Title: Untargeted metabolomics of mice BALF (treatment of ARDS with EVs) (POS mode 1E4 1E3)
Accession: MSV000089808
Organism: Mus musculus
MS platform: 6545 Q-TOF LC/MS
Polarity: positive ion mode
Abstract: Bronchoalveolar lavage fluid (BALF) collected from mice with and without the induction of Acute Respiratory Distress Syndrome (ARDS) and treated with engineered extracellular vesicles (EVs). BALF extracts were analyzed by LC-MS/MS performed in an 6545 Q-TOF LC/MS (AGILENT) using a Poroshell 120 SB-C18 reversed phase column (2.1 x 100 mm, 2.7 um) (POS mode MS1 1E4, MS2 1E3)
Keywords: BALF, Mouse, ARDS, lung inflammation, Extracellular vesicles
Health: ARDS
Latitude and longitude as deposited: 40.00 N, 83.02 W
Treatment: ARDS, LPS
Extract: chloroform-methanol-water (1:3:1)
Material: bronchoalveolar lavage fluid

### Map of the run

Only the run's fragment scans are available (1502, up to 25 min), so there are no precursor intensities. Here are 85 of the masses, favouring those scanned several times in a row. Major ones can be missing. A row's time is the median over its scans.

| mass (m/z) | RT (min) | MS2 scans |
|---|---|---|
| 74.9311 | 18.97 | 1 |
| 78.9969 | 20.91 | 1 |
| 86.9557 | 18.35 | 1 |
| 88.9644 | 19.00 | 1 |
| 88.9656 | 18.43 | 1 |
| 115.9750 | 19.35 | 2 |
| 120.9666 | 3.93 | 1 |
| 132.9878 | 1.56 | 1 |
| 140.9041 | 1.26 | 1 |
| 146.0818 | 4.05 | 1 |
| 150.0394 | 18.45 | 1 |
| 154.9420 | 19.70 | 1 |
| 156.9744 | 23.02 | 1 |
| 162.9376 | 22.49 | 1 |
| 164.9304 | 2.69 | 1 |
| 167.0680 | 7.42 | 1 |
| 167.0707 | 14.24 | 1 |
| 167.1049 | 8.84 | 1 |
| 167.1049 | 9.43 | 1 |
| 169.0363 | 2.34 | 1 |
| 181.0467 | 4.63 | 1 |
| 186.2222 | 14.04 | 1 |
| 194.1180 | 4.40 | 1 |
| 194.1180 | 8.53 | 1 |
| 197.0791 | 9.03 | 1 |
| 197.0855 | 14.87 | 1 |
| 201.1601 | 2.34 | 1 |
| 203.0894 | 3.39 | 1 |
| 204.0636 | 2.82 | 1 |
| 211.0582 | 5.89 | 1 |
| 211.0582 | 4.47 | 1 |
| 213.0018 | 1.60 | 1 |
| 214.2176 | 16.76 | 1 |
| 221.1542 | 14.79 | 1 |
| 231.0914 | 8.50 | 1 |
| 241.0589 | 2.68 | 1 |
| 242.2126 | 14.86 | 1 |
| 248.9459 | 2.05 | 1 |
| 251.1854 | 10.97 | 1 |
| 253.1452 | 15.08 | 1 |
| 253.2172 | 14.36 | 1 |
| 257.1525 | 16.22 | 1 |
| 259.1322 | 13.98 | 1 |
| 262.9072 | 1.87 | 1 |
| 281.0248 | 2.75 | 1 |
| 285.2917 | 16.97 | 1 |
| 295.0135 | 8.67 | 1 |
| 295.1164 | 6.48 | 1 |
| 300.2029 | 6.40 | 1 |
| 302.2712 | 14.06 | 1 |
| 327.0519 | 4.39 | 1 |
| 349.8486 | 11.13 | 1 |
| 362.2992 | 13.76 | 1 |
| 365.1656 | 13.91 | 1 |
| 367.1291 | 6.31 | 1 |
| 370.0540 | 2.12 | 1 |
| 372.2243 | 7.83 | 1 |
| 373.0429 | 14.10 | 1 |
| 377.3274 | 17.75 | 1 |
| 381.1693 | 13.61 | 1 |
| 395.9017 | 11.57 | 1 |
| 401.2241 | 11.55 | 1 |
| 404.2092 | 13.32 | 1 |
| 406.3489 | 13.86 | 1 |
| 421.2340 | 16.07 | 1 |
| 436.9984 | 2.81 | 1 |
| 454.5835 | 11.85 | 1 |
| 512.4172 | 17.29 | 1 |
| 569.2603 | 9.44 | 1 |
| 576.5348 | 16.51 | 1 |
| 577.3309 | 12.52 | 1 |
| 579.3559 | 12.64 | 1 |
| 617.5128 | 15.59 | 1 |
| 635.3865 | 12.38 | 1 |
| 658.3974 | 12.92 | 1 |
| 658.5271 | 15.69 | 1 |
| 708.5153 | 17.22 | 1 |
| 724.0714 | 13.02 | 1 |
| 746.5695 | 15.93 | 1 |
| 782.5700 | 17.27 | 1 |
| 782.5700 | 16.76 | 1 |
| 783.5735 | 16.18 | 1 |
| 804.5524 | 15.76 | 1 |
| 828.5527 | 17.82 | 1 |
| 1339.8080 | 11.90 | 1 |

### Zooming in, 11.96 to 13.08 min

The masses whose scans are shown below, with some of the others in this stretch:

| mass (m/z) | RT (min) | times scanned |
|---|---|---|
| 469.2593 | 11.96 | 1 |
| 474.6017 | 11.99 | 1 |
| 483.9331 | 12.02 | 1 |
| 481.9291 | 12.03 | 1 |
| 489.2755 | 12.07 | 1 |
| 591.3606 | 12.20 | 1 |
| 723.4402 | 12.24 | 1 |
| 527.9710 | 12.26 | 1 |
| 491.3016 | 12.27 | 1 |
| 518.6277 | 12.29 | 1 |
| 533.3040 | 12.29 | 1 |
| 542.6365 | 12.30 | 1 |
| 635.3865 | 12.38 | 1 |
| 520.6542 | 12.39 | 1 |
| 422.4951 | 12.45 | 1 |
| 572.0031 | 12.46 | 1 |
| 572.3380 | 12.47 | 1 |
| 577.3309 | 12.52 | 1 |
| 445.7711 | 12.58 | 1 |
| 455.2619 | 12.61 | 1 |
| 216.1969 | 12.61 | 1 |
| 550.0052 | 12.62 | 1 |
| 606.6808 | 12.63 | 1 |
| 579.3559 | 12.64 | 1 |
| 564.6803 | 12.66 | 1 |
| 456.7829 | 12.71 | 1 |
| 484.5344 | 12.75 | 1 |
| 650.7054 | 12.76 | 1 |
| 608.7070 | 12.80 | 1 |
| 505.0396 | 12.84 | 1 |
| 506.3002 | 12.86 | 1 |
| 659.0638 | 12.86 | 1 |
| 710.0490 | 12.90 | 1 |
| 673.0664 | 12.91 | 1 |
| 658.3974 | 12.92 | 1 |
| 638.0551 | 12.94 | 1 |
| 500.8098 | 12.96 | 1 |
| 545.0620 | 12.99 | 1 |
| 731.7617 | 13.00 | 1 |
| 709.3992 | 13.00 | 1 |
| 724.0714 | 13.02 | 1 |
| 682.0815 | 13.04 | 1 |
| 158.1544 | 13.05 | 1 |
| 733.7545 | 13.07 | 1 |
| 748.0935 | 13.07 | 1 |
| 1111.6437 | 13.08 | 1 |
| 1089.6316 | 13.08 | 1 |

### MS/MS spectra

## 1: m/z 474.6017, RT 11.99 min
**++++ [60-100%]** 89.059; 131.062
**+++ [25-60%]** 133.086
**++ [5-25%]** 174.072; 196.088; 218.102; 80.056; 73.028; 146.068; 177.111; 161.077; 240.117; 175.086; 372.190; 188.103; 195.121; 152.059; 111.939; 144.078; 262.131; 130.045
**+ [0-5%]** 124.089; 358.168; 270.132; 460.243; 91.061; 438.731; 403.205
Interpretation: Not annotated.

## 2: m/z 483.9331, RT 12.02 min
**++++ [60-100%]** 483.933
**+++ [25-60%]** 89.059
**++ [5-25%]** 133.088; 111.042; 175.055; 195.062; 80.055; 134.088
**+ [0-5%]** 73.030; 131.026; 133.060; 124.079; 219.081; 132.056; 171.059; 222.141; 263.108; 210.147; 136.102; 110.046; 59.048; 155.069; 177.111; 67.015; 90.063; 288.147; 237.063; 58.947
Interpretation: Not annotated.

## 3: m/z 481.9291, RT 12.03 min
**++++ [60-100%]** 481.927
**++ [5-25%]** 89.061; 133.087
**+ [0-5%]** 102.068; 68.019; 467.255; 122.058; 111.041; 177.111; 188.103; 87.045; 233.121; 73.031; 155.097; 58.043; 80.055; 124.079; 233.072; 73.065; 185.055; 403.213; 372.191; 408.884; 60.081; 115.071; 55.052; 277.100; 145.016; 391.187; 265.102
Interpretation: Unassigned.

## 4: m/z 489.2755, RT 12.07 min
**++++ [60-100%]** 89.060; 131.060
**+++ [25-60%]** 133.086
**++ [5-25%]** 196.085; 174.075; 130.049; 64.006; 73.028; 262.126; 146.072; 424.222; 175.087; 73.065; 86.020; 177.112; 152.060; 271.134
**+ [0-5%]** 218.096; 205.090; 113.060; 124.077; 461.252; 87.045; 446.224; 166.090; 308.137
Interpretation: Unknown.

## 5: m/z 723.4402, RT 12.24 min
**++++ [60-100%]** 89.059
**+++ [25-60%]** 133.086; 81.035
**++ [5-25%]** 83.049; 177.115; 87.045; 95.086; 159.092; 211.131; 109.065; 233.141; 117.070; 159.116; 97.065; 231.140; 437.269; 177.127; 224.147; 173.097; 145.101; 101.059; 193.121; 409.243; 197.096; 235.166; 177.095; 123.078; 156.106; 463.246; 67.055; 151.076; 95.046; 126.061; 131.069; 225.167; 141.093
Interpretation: Best structure, with high confidence: HO-PEG16-OH, OCCOCCOCCOCCOCCOCCOCCOCCOCCOCCOCCOCCOCCOCCOCCOCCO (C32H66O17, [M+H]+).
Structure candidates for C32H66O17 [M+H]+, most likely first:
HO-PEG16-OH, OCCOCCOCCOCCOCCOCCOCCOCCOCCOCCOCCOCCOCCOCCOCCOCCO 0.93
something else 0.07
Fragment ions:
67.055 C5H7+
81.035 C5H5O+
83.049 C5H7O+
87.045 C4H7O2+
89.059 C4H9O2+
95.086 C7H11+
97.065 C6H9O+
101.059 C5H9O2+
109.065 C7H9O+
117.070 C9H9+
133.086 C6H13O3+
145.101 C11H13+
151.076 C9H11O2+
159.116 C12H15+
173.097 C12H13O+
177.127 C12H17O+
193.121 C12H17O2+
197.096 C14H13O+
231.140 C15H19O2+

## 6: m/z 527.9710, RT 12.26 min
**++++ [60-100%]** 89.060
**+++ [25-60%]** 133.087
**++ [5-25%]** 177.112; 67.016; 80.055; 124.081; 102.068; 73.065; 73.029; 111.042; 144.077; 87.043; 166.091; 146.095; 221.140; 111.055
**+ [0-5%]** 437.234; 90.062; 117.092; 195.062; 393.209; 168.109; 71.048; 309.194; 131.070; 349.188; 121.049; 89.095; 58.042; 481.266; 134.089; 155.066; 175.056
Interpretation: No confident match or formula.

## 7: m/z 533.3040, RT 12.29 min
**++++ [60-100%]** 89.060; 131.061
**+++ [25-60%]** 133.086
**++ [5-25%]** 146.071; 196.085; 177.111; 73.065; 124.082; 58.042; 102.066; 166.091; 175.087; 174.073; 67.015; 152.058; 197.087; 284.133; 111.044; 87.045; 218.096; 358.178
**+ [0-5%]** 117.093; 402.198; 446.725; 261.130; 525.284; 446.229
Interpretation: No confident match or formula.

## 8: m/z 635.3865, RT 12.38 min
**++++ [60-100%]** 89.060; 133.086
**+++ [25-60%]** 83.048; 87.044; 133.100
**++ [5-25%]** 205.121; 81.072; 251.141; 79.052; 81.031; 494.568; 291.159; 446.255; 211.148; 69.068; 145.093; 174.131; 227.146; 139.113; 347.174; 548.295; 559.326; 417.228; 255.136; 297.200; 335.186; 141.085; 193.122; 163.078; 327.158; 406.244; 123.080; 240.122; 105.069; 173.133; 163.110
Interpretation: Likely HO-PEG14-OH, OCCOCCOCCOCCOCCOCCOCCOCCOCCOCCOCCOCCOCCOCCO (C28H58O15, [M+H]+). Class: Organooxygen compounds.
Structure candidates for C28H58O15 [M+H]+, most likely first:
HO-PEG14-OH, OCCOCCOCCOCCOCCOCCOCCOCCOCCOCCOCCOCCOCCOCCO 0.81
something else 0.19
Fragment ions:
83.048 C5H7O+
87.044 C4H7O2+
89.060 C4H9O2+
105.069 C8H9+
123.080 C8H11O+
133.086 C6H13O3+
133.100 C10H13+
139.113 C9H15O+
173.133 C13H17+
193.122 C12H17O2+
205.121 C13H17O2+
211.148 C16H19+
255.136 C17H19O2+
291.159 C17H23O4+
327.158 C20H23O4+
335.186 C19H27O5+

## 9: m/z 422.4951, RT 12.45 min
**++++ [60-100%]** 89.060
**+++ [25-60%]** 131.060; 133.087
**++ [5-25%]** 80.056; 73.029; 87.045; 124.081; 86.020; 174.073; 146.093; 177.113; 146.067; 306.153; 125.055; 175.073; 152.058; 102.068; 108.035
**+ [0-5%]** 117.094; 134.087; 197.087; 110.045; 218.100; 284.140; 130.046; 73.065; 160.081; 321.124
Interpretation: No annotation.

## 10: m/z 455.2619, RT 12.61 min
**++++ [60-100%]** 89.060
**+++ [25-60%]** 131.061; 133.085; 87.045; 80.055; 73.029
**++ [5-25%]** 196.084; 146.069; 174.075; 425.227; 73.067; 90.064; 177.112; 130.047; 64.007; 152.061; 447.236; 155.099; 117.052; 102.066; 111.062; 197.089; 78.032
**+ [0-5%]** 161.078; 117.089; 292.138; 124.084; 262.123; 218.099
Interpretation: No confident match or formula.

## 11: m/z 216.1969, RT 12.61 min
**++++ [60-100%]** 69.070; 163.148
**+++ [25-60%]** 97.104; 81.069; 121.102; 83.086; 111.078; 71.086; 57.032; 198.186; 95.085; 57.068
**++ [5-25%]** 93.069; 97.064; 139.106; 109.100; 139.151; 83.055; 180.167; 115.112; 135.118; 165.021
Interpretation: Ion formula C12H26NO2+; adduct and structure open. Class: Fatty Acyls.
Fragment ions:
57.032 C3H5O+
69.070 C5H9+
71.086 C5H11+
81.069 C6H9+
83.086 C6H11+
93.069 C7H9+
95.085 C7H11+
97.064 C6H9O+
109.100 C8H13+
115.112 C7H15O+
121.102 C9H13+
135.118 C10H15+
163.148 C12H19+ (loss of 2 H2O + NH3)
198.186 C12H24NO+ (loss of H2O)

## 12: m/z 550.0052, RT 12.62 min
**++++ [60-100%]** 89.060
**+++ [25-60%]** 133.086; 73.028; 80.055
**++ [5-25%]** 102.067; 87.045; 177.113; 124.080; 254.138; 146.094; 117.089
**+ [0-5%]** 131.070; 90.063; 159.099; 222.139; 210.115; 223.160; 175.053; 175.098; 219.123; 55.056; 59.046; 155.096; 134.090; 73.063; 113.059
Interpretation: Unknown.

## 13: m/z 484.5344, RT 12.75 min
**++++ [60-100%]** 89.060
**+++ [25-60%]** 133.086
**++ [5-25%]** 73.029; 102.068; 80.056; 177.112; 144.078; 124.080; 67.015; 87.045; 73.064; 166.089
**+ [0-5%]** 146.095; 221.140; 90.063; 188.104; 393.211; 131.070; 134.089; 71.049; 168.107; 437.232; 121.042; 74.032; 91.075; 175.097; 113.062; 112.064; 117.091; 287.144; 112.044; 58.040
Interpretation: No confident match or formula.

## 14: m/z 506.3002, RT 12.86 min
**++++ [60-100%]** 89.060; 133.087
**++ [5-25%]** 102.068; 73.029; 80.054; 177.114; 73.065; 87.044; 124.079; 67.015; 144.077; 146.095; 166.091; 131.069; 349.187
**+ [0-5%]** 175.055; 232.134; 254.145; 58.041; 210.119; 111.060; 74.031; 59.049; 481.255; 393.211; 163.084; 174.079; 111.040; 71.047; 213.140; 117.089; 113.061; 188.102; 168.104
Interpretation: Unknown.

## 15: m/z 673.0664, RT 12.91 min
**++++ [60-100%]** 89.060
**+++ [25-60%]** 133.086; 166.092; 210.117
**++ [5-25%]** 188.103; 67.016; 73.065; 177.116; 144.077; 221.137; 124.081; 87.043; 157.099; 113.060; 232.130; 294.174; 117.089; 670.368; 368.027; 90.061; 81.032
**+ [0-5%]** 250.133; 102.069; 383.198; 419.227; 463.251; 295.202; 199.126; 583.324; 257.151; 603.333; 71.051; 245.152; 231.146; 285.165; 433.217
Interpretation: Unassigned.

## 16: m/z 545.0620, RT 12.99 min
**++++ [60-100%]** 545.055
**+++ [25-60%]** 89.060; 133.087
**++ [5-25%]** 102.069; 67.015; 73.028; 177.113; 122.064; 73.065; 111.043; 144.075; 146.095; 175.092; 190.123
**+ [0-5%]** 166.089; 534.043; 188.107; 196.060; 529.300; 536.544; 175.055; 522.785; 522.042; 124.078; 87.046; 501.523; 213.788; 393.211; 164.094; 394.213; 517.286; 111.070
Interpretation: Unknown.

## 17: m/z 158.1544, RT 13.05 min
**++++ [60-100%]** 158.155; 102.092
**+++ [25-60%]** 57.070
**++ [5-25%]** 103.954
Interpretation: Ion C9H20NO+, likely [M+H]+ of C9H19NO; structure open.
Structure candidates for C9H19NO [M+H]+, most likely first:
N-tert-butyl-2,2-dimethylpropanamide, CC(C)(C)NC(=O)C(C)(C)C 0.24
N,N-dibutylformamide, CCCCN(C=O)CCCC 0.04
something else 0.72
Fragment ions:
57.070 C4H9+
102.092 C5H12NO+ (loss of C4H8)
158.155 precursor

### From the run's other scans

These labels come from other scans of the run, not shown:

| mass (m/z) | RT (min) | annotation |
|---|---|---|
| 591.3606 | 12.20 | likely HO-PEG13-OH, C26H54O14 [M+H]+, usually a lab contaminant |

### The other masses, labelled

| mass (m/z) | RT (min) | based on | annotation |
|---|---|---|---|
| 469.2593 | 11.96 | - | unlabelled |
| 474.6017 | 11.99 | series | probably a PEG-type polymer or detergent, one of a series with steps of C2H4O |
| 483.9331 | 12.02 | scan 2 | unlabelled |
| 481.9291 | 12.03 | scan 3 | unlabelled |
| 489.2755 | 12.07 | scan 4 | unlabelled |
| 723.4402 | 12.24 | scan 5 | HO-PEG16-OH, C32H66O17 [M+H]+, usually a lab contaminant |
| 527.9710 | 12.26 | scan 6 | unlabelled |
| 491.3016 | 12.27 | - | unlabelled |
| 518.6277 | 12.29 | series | probably a PEG-type polymer or detergent, one of a series with steps of C2H4O |
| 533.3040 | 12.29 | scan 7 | unlabelled |
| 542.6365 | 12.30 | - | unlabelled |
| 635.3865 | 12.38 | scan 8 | likely HO-PEG14-OH, C28H58O15 [M+H]+, usually a lab contaminant |
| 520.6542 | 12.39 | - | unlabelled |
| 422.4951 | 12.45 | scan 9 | unlabelled |
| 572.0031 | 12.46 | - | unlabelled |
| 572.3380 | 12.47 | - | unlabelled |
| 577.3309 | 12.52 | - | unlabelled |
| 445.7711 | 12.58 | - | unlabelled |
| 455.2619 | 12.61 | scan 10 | unlabelled |
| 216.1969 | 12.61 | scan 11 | C12H26NO2+ |
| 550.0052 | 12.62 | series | probably a PEG-type polymer or detergent, one of a series with steps of C2H4O |
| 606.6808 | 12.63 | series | probably a PEG-type polymer or detergent, one of a series with steps of C2H4O |
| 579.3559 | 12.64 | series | probably a PEG-type polymer or detergent, one of a series with steps of C2H4O |
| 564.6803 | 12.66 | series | probably a PEG-type polymer or detergent, one of a series with steps of C2H4O |
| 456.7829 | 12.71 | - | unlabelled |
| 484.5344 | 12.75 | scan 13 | unlabelled |
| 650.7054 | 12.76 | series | probably a PEG-type polymer or detergent, one of a series with steps of C2H4O |
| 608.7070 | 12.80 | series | probably a PEG-type polymer or detergent, one of a series with steps of C2H4O |
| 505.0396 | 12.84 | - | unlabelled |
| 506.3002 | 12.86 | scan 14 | unlabelled |
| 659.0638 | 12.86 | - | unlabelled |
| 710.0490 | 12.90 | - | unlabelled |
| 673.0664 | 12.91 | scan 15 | unlabelled |
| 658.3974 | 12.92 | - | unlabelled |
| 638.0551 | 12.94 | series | probably a PEG-type polymer or detergent, one of a series with steps of C2H4O |
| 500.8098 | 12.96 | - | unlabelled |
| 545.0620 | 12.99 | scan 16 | unlabelled |
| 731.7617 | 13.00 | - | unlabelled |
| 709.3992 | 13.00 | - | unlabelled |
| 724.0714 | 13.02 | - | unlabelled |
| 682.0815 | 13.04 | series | probably a PEG-type polymer or detergent, one of a series with steps of C2H4O |
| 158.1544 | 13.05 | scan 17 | probably C9H19NO [M+H]+ |
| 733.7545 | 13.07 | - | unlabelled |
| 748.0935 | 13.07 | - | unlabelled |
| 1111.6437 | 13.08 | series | probably a PEG-type polymer or detergent, one of a series with steps of C2H4O |
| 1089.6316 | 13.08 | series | probably a PEG-type polymer or detergent, one of a series with steps of C2H4O |